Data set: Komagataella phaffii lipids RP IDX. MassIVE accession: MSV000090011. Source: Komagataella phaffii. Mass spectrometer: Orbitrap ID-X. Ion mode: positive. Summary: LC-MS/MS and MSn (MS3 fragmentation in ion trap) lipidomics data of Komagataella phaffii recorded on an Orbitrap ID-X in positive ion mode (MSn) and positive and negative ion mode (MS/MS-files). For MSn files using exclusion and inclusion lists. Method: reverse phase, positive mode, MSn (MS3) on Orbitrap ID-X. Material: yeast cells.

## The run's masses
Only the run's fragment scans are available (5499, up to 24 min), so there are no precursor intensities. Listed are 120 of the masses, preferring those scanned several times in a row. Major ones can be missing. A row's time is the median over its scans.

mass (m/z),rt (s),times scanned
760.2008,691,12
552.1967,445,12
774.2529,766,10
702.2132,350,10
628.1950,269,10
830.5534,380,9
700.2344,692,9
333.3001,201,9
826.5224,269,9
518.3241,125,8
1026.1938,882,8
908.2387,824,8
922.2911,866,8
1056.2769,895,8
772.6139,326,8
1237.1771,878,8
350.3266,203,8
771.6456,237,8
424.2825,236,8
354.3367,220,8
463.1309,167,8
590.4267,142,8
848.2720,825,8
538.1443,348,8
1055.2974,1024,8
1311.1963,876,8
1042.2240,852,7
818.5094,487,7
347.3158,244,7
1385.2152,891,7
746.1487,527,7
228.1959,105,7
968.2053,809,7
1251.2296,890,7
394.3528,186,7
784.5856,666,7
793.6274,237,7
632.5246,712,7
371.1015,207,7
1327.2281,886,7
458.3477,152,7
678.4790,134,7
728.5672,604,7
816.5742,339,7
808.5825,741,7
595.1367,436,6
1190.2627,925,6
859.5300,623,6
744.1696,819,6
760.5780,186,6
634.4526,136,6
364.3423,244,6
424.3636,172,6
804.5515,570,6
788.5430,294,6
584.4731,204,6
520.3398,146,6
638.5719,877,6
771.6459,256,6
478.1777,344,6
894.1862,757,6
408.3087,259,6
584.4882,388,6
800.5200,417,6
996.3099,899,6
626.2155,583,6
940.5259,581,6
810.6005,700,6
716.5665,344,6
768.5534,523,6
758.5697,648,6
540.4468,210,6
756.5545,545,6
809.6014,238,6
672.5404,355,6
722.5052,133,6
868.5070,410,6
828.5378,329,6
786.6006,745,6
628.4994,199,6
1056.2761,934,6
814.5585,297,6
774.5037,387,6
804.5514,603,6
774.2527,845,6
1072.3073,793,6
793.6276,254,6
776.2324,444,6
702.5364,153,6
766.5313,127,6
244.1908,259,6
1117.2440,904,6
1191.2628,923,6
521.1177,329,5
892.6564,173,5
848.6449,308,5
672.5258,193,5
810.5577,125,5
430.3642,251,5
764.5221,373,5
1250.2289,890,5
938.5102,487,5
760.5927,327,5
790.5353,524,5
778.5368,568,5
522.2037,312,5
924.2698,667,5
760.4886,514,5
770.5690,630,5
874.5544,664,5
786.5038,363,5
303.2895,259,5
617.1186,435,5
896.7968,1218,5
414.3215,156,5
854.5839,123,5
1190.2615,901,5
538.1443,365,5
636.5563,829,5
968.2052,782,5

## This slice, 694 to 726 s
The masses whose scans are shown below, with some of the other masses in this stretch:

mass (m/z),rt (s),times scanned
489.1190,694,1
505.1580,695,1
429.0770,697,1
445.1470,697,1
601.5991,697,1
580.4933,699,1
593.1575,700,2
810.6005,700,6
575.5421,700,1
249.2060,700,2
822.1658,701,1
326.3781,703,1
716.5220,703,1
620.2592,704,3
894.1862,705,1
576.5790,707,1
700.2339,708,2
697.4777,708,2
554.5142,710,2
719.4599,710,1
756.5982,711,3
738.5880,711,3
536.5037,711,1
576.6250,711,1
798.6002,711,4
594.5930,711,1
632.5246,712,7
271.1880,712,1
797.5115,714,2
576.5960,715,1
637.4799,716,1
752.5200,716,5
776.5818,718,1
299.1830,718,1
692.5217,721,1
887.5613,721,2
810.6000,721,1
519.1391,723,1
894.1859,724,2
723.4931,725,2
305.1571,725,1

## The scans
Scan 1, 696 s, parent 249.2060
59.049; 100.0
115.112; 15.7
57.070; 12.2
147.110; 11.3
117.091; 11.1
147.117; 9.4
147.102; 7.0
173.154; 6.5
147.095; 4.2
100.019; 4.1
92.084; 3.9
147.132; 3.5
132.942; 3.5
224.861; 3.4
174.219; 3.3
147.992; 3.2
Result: Ion C13H29O4+, likely [M+H]+ of C13H28O4; structure open. Estimated probability 0.96. Class: Organooxygen compounds.
Possible structures for C13H28O4 [M+H]+ (probability):
- 0.11 Tri(propylene glycol) butyl ether, CCCCOCC(C)OCC(C)OCC(C)O
- 0.04 2-[2-(2-butoxypropoxy)propoxy]propan-1-ol, CCCCOC(C)COC(C)COC(C)CO
- 0.03 3-[3-(3-butoxypropoxy)propoxy]propan-1-ol, CCCCOCCCOCCCOCCCO
- 0.82 something else
Peak formulas, by exact mass:
- 173.154 C10H21O2+ (C3H8O2 lost)
- 147.117 C11H15+
- 147.102 C7H15O3+ (C6H14O lost)
- 117.091 C6H13O2+ (C7H16O2 lost)
- 115.112 C7H15O+ (C6H14O3 lost)
- 59.049 C3H7O+ (C10H22O3 lost)
- 57.070 C4H9+ (C9H20O4 lost)

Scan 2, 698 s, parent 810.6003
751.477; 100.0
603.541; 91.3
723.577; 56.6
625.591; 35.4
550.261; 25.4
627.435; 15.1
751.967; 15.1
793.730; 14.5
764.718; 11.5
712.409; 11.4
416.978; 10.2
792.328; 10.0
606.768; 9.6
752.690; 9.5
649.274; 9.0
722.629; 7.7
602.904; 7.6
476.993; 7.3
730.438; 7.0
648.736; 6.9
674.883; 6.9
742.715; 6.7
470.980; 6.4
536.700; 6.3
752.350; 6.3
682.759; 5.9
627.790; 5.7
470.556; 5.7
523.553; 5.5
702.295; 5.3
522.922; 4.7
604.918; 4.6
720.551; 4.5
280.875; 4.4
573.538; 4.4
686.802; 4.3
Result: Best ion formula, uncertain: C46H85NO8P+.

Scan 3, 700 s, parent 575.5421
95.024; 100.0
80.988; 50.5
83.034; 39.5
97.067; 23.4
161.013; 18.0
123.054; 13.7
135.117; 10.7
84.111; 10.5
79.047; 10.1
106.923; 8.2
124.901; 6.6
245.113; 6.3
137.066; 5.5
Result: By mass alone: 135.117 C10H15+, 95.024 C4H3N2O+.

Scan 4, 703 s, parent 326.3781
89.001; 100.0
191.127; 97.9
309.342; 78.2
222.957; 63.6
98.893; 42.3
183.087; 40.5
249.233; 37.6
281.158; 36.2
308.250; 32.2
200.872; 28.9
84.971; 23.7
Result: Best ion formula, uncertain: C22H48N+. Much of the strong signal is not assigned to this ion.

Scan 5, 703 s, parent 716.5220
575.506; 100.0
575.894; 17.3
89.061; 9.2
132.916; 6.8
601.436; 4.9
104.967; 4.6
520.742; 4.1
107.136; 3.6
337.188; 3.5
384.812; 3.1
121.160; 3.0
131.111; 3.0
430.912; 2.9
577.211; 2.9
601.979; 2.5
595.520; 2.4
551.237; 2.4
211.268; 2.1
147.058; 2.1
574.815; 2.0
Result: Best ion formula, uncertain: C39H75NO8P+.

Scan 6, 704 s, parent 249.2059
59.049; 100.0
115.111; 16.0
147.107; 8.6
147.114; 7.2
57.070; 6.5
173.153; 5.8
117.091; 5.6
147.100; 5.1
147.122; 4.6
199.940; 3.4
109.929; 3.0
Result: Ion C13H29O4+, likely [M+H]+ of C13H28O4; structure open. Estimated probability 0.97. Class: Organooxygen compounds.
Possible structures for C13H28O4 [M+H]+ (probability):
- 0.11 Tri(propylene glycol) butyl ether, CCCCOCC(C)OCC(C)OCC(C)O
- 0.04 2-[2-(2-butoxypropoxy)propoxy]propan-1-ol, CCCCOC(C)COC(C)COC(C)CO
- 0.03 3-[3-(3-butoxypropoxy)propoxy]propan-1-ol, CCCCOCCCOCCCOCCCO
- 0.82 something else
Peak formulas, by exact mass:
- 173.153 C10H21O2+ (C3H8O2 lost)
- 117.091 C6H13O2+ (C7H16O2 lost)
- 115.111 C7H15O+ (C6H14O3 lost)
- 59.049 C3H7O+ (C10H22O3 lost)
- 57.070 C4H9+ (C9H20O4 lost)

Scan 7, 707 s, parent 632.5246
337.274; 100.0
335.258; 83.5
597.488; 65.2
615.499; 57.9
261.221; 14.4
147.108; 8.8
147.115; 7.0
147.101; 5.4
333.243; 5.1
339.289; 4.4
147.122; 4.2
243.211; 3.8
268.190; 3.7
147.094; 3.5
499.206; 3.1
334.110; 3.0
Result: [M+NH4]+ of DG 18:2_18:3, C39H66O5 (rule-based lipid annotation).
Peak formulas, by exact mass:
- 615.499 C39H67O5+ (NH3 lost)
- 597.488 C39H65O4+ (H2O + NH3 lost)
- 339.289 C21H39O3+
- 337.274 C21H37O3+
- 335.258 C21H35O3+
- 261.221 C18H29O+
- 147.101 C7H15O3+

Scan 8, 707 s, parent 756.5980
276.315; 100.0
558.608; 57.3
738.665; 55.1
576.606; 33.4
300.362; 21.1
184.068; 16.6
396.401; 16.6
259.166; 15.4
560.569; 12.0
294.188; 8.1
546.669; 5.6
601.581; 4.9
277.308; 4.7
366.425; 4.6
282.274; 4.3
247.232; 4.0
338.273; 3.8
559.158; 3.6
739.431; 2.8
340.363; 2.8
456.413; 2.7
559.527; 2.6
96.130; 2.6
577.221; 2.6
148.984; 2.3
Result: Ion formula C43H82NO9+; adduct and structure open. This scan alone may not settle the call. Much of the strong signal is not assigned to this ion.

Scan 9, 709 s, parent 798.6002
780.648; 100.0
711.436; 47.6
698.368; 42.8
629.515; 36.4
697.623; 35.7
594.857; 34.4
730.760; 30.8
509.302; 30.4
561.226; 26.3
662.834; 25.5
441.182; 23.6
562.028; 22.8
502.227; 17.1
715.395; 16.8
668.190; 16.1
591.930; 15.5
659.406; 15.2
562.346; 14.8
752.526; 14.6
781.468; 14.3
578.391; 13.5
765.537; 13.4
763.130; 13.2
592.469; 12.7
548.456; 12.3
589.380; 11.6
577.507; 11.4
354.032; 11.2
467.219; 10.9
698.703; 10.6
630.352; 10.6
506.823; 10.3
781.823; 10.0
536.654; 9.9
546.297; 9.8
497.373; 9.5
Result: Best ion formula, uncertain: C45H85NO8P+. This scan alone may not settle the call. Much of the strong signal is not assigned to this ion.

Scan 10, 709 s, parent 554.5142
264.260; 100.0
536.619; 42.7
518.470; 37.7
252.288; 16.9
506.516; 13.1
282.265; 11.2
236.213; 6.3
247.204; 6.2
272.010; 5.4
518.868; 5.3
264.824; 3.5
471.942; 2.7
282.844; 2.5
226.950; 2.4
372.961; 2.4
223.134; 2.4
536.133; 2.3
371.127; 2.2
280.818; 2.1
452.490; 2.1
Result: Ion formula C34H68NO4+; adduct and structure open. This scan alone may not settle the call. Much of the strong signal is not assigned to this ion.

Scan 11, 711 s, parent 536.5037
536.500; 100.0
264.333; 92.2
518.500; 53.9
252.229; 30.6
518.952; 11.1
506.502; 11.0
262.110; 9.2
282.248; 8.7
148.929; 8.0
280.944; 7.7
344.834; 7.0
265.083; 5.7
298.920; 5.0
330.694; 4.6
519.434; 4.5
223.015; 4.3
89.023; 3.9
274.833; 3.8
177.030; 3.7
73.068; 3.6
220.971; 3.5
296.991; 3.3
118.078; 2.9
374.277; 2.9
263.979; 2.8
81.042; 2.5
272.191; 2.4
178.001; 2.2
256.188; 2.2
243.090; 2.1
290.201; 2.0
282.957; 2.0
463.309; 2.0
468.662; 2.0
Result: Best ion formula, uncertain: C34H66NO3+. This ion alone may not settle the call.

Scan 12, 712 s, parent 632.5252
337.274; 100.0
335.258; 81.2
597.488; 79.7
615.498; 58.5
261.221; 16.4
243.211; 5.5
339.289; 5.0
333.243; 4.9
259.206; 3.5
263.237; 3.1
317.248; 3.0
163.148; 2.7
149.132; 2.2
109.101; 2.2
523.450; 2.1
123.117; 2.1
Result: diacylglycerol; DG 18:2_18:3; C39H66O5; [M+NH4]+. Double-bond positions are not determined.
Peak formulas, by exact mass:
- 615.498 C39H67O5+ (NH3 lost)
- 597.488 C39H65O4+ (H2O + NH3 lost)
- 339.289 C21H39O3+
- 337.274 C21H37O3+
- 335.258 C21H35O3+
- 333.243 C21H33O3+
- 261.221 C18H29O+
- 243.211 C18H27+

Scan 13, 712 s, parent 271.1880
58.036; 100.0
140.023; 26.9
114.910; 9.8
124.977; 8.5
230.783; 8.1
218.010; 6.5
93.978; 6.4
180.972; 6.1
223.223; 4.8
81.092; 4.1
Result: Ion formula C13H28NaO4+; adduct and structure open. This ion alone may not settle the call. Much of the strong signal is not assigned to this ion.

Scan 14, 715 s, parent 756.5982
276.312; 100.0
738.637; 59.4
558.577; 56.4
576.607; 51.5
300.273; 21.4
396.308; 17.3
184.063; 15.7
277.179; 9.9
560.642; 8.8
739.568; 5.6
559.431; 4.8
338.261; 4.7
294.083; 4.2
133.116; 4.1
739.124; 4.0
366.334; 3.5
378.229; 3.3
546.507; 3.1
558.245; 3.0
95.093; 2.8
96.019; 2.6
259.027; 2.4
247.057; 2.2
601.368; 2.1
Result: Ion formula C43H82NO9+; adduct and structure open. This scan alone may not settle the call. Much of the strong signal is not assigned to this ion.

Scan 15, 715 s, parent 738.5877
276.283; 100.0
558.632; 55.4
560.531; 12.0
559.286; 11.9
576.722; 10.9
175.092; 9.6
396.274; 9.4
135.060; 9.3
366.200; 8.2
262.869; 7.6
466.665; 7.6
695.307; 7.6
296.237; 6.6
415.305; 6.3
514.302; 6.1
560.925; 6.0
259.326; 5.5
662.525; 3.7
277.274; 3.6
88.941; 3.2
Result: Best ion formula, uncertain: C43H80NO8+.

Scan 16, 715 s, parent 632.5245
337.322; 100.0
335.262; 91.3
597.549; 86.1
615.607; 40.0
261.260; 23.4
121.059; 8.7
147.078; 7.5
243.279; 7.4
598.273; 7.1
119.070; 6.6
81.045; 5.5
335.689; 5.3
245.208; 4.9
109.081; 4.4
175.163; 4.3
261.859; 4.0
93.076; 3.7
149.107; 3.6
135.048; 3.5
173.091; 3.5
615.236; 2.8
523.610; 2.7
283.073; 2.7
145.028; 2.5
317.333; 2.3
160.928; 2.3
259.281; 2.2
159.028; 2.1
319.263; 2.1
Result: Best ion formula, uncertain: C39H70NO5+. Much of the strong signal is not assigned to this ion.

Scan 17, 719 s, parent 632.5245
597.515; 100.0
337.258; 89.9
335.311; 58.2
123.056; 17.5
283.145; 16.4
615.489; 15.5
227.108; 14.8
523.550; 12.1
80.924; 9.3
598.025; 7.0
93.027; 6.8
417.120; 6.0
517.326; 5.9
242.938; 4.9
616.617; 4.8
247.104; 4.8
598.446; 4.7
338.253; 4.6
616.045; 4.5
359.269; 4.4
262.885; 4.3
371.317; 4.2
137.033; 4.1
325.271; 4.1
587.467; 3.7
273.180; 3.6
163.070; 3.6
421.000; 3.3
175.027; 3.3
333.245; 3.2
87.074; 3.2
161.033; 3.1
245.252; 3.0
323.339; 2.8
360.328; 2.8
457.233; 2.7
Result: Best ion formula, uncertain: C39H70NO5+. This scan alone may not settle the call.

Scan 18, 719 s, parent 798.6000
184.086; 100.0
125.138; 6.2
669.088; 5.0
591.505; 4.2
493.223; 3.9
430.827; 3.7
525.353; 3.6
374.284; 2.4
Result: Best ion formula, uncertain: C45H85NO8P+. This scan alone may not settle the call. Estimated probability 0.72.

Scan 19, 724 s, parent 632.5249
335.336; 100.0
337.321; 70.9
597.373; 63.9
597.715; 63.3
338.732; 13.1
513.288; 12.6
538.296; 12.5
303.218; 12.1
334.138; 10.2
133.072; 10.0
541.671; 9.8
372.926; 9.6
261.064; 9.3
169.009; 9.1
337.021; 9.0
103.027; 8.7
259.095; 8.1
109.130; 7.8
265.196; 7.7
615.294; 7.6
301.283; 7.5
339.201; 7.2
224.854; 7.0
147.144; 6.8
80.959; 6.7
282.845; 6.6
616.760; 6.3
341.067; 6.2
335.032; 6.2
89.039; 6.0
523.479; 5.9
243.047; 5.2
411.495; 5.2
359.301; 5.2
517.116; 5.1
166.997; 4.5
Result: Best ion formula, uncertain: C39H70NO5+. This scan alone may not settle the call. Much of the strong signal is not assigned to this ion.

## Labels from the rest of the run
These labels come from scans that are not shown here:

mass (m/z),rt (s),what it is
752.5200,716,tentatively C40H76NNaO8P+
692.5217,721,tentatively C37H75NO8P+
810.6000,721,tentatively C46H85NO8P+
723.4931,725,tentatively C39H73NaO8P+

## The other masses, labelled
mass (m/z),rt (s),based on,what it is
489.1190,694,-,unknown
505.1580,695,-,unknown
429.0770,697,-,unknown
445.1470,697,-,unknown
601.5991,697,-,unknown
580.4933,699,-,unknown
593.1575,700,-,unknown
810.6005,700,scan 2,tentatively C46H85NO8P+
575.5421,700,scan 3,unknown
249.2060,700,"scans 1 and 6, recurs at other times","probably C13H28O4 [M+H]+ (perhaps background, or a peak's tail)"
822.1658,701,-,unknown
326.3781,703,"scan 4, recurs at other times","tentatively C22H48N+ (the spectrum may be mixed) (perhaps background, or a peak's tail)"
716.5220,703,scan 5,tentatively C39H75NO8P+
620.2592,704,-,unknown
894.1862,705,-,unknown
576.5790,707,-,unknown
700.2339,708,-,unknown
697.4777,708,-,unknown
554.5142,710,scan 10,probably C34H68NO4+ (the spectrum may be mixed)
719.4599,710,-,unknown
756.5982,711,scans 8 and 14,probably C43H82NO9+ (the spectrum may be mixed)
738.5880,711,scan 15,tentatively C43H80NO8+
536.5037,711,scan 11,tentatively C34H66NO3+
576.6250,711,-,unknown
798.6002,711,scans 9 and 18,tentatively C45H85NO8P+ (the spectrum may be mixed)
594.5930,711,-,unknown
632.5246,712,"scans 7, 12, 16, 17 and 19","DG 18:2_18:3, C39H66O5 [M+NH4]+"
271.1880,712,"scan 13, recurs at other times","probably C13H28NaO4+ (the spectrum may be mixed) (perhaps background, or a peak's tail)"
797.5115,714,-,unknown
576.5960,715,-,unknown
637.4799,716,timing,probably [M+Na]+ of the molecule that gives 632.5246 (DG 18:2_18:3)
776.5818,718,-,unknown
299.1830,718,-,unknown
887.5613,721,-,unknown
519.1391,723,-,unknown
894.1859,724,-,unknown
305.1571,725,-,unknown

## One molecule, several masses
- At 712 s, 2 masses probably come from one molecule, DG 18:2_18:3 (C39H66O5): 632.5246 [M+NH4]+ and 637.4799 [M+Na]+.